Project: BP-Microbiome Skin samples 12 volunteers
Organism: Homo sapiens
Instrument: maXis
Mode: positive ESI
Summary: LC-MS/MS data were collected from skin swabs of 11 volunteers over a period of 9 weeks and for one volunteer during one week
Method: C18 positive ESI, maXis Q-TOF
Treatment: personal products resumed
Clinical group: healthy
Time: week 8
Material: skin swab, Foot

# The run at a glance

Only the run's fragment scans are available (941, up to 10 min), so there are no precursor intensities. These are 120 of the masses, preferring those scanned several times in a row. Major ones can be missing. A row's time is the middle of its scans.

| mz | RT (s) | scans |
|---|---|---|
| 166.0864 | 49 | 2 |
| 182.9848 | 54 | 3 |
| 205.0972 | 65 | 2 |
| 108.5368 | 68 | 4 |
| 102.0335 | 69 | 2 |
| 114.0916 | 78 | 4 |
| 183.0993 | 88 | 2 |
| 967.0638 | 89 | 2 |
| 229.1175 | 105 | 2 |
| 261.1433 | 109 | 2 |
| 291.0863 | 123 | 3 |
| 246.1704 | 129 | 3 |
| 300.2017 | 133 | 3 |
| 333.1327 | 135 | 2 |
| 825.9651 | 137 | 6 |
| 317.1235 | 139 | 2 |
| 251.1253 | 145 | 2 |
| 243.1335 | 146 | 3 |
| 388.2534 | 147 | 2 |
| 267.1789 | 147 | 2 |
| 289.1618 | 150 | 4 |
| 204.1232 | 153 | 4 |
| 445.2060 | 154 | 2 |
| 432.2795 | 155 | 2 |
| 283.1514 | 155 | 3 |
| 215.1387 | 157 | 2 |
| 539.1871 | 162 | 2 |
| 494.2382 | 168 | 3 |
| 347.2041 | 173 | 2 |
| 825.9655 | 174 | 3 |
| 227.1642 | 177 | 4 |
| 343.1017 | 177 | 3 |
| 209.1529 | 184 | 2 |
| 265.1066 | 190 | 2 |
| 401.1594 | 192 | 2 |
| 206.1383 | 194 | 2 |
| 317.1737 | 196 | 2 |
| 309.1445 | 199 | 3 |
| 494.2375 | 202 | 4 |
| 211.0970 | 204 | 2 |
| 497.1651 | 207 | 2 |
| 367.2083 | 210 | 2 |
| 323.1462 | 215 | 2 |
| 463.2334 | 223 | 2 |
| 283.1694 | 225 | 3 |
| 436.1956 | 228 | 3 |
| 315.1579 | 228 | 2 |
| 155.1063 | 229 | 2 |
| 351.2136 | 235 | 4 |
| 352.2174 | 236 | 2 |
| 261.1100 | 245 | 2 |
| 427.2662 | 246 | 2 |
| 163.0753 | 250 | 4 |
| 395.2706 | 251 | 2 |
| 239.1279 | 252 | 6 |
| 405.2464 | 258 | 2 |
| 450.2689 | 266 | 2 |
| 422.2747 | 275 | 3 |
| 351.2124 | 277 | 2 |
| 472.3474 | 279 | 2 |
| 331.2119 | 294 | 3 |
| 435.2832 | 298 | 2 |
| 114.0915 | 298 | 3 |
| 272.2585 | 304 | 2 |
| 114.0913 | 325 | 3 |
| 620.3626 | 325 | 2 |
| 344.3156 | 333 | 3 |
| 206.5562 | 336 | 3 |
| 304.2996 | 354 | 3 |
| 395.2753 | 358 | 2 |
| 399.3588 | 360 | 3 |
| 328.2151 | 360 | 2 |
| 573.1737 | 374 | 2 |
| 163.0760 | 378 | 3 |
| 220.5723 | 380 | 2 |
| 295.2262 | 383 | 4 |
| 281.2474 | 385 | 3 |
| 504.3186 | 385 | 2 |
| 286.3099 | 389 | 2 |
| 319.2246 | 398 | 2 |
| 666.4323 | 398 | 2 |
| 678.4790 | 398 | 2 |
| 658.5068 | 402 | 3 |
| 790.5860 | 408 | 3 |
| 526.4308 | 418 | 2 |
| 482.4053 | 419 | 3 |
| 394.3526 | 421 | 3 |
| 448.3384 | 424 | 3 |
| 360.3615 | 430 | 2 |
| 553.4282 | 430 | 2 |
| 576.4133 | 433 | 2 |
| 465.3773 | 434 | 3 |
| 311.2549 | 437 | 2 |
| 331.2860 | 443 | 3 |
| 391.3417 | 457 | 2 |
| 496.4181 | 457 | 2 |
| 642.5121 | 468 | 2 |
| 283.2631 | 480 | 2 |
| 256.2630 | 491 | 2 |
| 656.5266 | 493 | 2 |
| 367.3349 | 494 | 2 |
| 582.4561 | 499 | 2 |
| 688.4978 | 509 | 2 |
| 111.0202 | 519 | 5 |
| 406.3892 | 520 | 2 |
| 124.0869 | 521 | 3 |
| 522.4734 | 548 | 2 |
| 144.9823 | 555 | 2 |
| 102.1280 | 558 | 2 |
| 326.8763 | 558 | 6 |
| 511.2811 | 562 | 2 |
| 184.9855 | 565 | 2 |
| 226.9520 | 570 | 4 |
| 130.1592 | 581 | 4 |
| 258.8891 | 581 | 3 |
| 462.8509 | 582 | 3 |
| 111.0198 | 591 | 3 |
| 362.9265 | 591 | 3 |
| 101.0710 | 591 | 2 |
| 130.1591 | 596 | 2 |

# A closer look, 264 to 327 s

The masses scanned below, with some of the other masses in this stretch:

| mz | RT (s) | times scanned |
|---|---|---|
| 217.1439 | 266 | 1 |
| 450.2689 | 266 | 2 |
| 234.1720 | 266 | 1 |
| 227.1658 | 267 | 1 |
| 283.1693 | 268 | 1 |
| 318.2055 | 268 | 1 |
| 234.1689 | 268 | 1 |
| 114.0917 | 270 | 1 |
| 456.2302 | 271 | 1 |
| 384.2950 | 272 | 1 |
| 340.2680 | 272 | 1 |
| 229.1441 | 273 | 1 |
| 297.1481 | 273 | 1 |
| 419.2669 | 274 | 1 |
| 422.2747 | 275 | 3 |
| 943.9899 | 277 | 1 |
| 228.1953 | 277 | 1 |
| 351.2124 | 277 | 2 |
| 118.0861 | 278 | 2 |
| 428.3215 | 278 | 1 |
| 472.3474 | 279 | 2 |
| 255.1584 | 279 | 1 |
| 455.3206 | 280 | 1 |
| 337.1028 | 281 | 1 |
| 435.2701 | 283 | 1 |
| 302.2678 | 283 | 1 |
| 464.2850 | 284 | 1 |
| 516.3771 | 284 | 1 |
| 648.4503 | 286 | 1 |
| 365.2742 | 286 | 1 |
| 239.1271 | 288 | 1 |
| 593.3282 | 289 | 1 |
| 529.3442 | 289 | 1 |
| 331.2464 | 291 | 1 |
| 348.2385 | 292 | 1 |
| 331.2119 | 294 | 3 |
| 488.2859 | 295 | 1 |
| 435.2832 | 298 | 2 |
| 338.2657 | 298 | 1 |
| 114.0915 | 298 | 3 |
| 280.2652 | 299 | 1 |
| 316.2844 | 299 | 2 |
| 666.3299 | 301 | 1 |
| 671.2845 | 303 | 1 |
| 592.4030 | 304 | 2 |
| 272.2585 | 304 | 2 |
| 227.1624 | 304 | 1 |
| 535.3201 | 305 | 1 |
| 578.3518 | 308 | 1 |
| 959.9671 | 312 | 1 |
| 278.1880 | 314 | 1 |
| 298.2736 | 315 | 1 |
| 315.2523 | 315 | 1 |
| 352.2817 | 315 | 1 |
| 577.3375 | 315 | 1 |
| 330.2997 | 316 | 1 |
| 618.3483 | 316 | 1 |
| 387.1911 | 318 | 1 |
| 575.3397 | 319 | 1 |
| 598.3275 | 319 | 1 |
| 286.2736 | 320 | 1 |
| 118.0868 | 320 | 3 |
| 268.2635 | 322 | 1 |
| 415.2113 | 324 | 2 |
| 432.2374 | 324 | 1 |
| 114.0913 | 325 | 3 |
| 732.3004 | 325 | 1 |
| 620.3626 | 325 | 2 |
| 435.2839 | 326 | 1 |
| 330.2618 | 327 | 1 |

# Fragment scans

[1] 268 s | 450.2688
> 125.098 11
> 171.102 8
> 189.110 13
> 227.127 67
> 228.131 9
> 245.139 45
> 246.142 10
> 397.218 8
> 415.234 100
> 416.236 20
Ion formula probably C21H40NO9+.
Peak assignments: 415.234 C21H35O8+; 245.139 C12H21O5+; 227.127 C12H19O4+; 171.102 C9H15O3+

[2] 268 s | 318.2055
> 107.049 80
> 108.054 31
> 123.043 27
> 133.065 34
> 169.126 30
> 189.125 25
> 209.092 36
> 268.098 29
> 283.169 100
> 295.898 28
Ion formula probably C19H28NO3+.

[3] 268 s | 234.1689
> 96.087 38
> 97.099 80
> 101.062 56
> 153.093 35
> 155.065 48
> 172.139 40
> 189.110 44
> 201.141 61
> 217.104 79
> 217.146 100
Ion formula probably C11H24NO4+. Much of the strong signal is not assigned to this ion.

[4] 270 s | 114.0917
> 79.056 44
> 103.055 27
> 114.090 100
Ion formula C6H12NO+; adduct and structure open. A better scan would help confirm this. Confidence 0.95.
Peak assignments: 114.090 C6H12NO+ (precursor); 79.056 C6H7+

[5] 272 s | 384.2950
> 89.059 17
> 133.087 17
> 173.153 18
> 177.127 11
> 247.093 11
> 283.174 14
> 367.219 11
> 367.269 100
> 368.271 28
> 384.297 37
Precursor loses NH3 to 367.269. By mass alone: 89.059 C4H9O2+. Commonly read as 89.059 (polyethylene glycol unit), though other structures fit. No confident formula. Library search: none.

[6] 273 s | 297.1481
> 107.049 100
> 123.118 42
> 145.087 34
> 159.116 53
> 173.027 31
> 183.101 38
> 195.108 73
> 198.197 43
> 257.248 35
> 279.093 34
Ion formula C19H21O3+; adduct and structure open. A better scan would help confirm this.

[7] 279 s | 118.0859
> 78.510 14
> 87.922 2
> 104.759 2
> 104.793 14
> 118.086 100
Ion formula probably C5H12NO2+. A better scan would help confirm this.

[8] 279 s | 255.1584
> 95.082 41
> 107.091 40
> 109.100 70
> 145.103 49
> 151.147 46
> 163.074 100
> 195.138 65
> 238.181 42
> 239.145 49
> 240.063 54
Ion formula probably C14H23O4+. A better scan would help confirm this. Much of the strong signal is not assigned to this ion.

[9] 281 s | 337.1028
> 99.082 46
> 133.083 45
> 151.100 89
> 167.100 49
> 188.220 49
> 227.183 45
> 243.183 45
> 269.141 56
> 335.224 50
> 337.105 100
Ion formula probably C18H18NaO5+. Another ion of the same compound would help confirm this. Much of the strong signal is not assigned to this ion.

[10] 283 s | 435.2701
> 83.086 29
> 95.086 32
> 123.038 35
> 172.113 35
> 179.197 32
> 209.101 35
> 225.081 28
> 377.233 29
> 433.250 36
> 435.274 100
By mass alone: 172.113 C12H14N+, 95.086 C7H11+, 83.086 C6H11+. No confident formula. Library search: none.

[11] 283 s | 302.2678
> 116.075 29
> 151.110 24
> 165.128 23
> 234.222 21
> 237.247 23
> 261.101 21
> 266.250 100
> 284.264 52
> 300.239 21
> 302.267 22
Ion formula C17H36NO3+; adduct and structure open. A better scan would help confirm this. Much of the strong signal is not assigned to this ion.

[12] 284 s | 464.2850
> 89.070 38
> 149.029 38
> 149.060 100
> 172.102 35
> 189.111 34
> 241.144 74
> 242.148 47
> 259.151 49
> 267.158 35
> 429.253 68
Ion formula probably C22H42NO9+. The call may need more than this one scan. Much of the strong signal is not assigned to this ion.

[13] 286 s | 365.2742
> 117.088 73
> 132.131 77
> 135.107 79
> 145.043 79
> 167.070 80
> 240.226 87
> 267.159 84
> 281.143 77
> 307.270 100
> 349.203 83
Ion formula probably C19H38N2NaO3+. A better scan would help confirm this.

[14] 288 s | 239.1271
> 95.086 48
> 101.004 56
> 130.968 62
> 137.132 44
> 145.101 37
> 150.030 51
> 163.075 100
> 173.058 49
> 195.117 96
Ion formula probably C13H19O4+. A better scan would help confirm this. Confidence 0.79.
Peak assignments: 173.058 C11H9O2+; 163.075 C10H11O2+; 145.101 C11H13+; 137.132 C10H17+; 95.086 C7H11+

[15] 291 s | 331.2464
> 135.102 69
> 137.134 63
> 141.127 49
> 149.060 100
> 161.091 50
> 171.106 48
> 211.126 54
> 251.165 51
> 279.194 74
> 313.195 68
Tentative formulas, best first: C18H35O5+ 0.11. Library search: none.

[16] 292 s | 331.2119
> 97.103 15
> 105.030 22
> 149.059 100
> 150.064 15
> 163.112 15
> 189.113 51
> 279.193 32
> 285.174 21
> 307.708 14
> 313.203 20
Tentative formulas, best first: C18H27N4O2+ 0.13. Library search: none.

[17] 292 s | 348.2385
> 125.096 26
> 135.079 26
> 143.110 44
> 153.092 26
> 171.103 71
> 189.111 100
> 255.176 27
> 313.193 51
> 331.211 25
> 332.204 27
Precursor loses NH3 to 331.211. No confident formula. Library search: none.

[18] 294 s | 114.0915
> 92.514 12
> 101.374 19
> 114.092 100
Ion formula probably C6H12NO+. A better scan would help confirm this.

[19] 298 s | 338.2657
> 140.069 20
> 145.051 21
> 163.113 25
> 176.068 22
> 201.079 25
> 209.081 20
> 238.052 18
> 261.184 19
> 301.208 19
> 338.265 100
Ion formula probably C18H37NNaO3+. Another ion of the same compound would help confirm this.

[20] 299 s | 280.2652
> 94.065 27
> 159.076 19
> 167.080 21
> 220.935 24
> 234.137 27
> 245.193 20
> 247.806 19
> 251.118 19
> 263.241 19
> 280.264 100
Ion formula probably C18H34NO+. A better scan would help confirm this. Much of the strong signal is not assigned to this ion.

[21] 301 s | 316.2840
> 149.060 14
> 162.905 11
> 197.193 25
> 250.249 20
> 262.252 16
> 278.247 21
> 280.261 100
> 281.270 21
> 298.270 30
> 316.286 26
Ion formula probably C18H38NO3+. Confidence 0.80.
Peak assignments: 316.286 C18H38NO3+ (precursor); 280.261 C18H34NO+; 262.252 C18H32N+

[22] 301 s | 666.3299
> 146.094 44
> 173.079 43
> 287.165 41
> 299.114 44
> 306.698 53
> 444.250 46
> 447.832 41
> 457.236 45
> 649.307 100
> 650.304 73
Ion formula probably C30H52NO15+. A better scan would help confirm this. Confidence 0.81.
Peak assignments: 650.304 C29H48NO15+; 649.307 C30H49O15+; 299.114 C14H19O7+; 287.165 C18H23O3+

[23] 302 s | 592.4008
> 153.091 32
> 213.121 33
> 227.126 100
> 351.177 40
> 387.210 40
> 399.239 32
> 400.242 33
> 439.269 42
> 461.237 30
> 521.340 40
No confident formula. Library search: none.

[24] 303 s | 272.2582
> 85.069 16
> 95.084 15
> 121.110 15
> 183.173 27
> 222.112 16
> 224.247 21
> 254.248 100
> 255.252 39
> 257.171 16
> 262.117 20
Ion formula C16H34NO2+; adduct and structure open. Much of the strong signal is not assigned to this ion.

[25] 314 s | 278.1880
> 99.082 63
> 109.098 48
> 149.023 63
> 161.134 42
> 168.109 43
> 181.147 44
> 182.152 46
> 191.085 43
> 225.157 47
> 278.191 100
Ion formula probably C20H24N+. A better scan would help confirm this. Much of the strong signal is not assigned to this ion.

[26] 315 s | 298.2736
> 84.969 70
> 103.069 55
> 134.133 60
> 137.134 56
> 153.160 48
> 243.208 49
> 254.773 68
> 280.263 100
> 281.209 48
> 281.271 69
Ion formula C18H36NO2+; adduct and structure open. Much of the strong signal is not assigned to this ion.

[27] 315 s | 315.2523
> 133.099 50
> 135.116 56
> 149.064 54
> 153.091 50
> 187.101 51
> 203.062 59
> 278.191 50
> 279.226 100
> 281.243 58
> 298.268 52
Ion formula probably C18H35O4+. A better scan would help confirm this. Much of the strong signal is not assigned to this ion.

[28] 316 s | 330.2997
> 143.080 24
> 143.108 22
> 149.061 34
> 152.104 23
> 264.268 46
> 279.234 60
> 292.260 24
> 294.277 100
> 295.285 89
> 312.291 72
Ion formula probably C19H40NO3+.

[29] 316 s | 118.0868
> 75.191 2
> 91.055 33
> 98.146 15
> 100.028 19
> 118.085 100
Ion formula probably C5H12NO2+. A better scan would help confirm this.

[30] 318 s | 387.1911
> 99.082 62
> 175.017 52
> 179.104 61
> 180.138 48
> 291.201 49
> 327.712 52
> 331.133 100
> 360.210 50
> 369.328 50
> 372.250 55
Ion formula probably C21H27N2O5+. A better scan would help confirm this.

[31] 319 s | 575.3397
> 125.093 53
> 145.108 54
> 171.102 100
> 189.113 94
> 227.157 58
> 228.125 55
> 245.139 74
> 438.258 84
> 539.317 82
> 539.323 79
C29H51O11+; most likely C29H50O11 as [M+H]+. No structure assigned. Confidence 0.88. Class: Glycerolipids. A better scan would help confirm this.
Peak assignments: 539.323 C29H47O9+; 539.317 C29H47O9+; 245.139 C12H21O5+; 189.113 C9H17O4+; 171.102 C9H15O3+

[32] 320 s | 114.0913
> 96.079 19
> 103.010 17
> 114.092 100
Ion formula C6H12NO+; adduct and structure open. A better scan would help confirm this.

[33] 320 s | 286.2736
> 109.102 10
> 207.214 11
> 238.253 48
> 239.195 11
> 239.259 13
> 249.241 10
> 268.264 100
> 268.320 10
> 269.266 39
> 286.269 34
C17H36NO2+; most likely C17H35NO2 as [M+H]+. No structure assigned. Confidence 0.82.
Peak assignments: 268.264 C17H34NO+; 238.253 C16H32N+; 109.102 C8H13+

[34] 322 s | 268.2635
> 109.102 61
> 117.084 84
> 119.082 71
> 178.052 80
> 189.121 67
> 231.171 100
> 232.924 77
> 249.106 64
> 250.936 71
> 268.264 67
Ion formula probably C17H34NO+. A better scan would help confirm this. Much of the strong signal is not assigned to this ion.

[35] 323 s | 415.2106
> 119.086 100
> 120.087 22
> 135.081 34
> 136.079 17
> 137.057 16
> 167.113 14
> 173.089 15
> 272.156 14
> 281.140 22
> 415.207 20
Ion formula C24H31O6+; adduct and structure open. A better scan would help confirm this. Much of the strong signal is not assigned to this ion.

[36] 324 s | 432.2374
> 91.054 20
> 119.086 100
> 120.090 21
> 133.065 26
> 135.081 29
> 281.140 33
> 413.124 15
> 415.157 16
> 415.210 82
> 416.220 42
Ion formula C24H34NO6+; adduct and structure open. A better scan would help confirm this. Confidence 0.94.
Peak assignments: 415.210 C24H31O6+; 281.140 C15H21O5+; 135.081 C9H11O+; 133.065 C9H9O+; 119.086 C9H11+; 91.054 C7H7+

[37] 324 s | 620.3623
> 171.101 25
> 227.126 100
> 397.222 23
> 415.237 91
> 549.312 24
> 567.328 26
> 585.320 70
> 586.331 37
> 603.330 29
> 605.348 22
Ion formula C30H54NO12+; adduct and structure open. A better scan would help confirm this. Confidence 0.95.
Peak assignments: 397.222 C21H33O7+; 227.126 C12H19O4+; 171.101 C9H15O3+

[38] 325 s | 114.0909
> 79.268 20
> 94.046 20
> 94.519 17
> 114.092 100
Ion formula C6H12NO+; adduct and structure open. A better scan would help confirm this.

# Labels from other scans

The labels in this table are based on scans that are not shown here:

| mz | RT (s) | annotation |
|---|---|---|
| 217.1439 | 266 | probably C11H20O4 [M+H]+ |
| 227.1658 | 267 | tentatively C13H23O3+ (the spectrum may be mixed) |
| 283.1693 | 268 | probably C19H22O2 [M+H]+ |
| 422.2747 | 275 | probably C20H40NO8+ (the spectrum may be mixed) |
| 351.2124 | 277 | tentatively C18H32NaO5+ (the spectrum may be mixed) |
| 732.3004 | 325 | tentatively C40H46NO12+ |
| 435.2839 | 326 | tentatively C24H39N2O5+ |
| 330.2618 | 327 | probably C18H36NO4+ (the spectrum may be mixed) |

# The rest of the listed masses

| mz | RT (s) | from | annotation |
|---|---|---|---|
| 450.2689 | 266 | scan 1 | tentatively C21H40NO9+ |
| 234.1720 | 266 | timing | probably [M+NH4]+ of the molecule that gives 217.1439 (C11H20O4) |
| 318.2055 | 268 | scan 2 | tentatively C19H28NO3+ |
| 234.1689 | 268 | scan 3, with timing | probably [M+NH4]+ of the molecule that gives 217.1439 (C11H20O4) |
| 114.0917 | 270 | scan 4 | probably C6H12NO+ |
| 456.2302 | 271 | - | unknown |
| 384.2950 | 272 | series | likely a PEG-type polymer or detergent, in a series 44.026 Da apart in neutral mass |
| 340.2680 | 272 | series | likely a PEG-type polymer or detergent, in a series 44.026 Da apart in neutral mass |
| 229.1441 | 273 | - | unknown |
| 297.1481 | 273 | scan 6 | probably C19H21O3+ |
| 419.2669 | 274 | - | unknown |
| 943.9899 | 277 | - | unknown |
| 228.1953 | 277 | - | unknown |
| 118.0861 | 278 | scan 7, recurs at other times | tentatively C5H12NO2+ (perhaps background, or a peak's tail) |
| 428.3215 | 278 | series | likely a PEG-type polymer or detergent, in a series 44.026 Da apart in neutral mass |
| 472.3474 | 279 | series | likely a PEG-type polymer or detergent, in a series 44.026 Da apart in neutral mass |
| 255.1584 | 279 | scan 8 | tentatively C14H23O4+ (the spectrum may be mixed) |
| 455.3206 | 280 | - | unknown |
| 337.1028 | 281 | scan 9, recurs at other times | tentatively C18H18NaO5+ (the spectrum may be mixed) (perhaps background, or a peak's tail) |
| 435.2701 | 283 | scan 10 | unknown |
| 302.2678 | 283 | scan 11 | probably C17H36NO3+ (the spectrum may be mixed) |
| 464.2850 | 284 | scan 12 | tentatively C22H42NO9+ (the spectrum may be mixed) |
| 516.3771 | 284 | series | likely a PEG-type polymer or detergent, in a series 44.026 Da apart in neutral mass |
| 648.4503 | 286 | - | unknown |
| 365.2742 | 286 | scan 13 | tentatively C19H38N2NaO3+ |
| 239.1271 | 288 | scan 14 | tentatively C13H19O4+ |
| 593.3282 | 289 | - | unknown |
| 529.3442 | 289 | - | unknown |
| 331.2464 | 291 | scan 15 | unknown |
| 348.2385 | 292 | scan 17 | unknown |
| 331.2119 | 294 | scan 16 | unknown |
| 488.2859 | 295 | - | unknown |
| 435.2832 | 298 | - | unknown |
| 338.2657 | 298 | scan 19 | tentatively C18H37NNaO3+ |
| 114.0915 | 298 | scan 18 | tentatively C6H12NO+ |
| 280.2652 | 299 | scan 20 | tentatively C18H34NO+ (the spectrum may be mixed) |
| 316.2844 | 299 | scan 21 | tentatively C18H38NO3+ |
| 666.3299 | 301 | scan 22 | tentatively C30H52NO15+ |
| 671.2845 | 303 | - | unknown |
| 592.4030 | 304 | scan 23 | unknown |
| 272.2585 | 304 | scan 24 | probably C16H34NO2+ (the spectrum may be mixed) |
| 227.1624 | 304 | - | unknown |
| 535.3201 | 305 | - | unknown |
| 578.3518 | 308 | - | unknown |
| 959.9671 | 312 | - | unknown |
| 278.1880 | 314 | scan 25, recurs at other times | tentatively C20H24N+ (the spectrum may be mixed) (perhaps background, or a peak's tail) |
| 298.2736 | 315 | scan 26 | probably C18H36NO2+ (the spectrum may be mixed) |
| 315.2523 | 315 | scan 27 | tentatively C18H35O4+ (the spectrum may be mixed) |
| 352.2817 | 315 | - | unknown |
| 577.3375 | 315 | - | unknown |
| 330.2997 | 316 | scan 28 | tentatively C19H40NO3+ |
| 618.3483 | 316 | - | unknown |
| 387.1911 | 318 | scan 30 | tentatively C21H27N2O5+ |
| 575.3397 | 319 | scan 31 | probably C29H50O11 [M+H]+ |
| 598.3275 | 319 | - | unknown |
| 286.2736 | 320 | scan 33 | probably C17H35NO2 [M+H]+ |
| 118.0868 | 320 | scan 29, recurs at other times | tentatively C5H12NO2+ (perhaps background, or a peak's tail) |
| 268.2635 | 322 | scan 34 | tentatively C17H34NO+ (the spectrum may be mixed) |
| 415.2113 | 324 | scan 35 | probably C24H31O6+ (the spectrum may be mixed) |
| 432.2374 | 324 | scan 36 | probably C24H34NO6+ |
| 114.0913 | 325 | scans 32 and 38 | probably C6H12NO+ |
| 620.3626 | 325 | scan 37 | probably C30H54NO12+ |

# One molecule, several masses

- At 266 s, 3 masses probably come from one molecule, C11H20O4: 217.1439 [M+H]+, 234.1689 [M+NH4]+ and 234.1720 [M+NH4]+.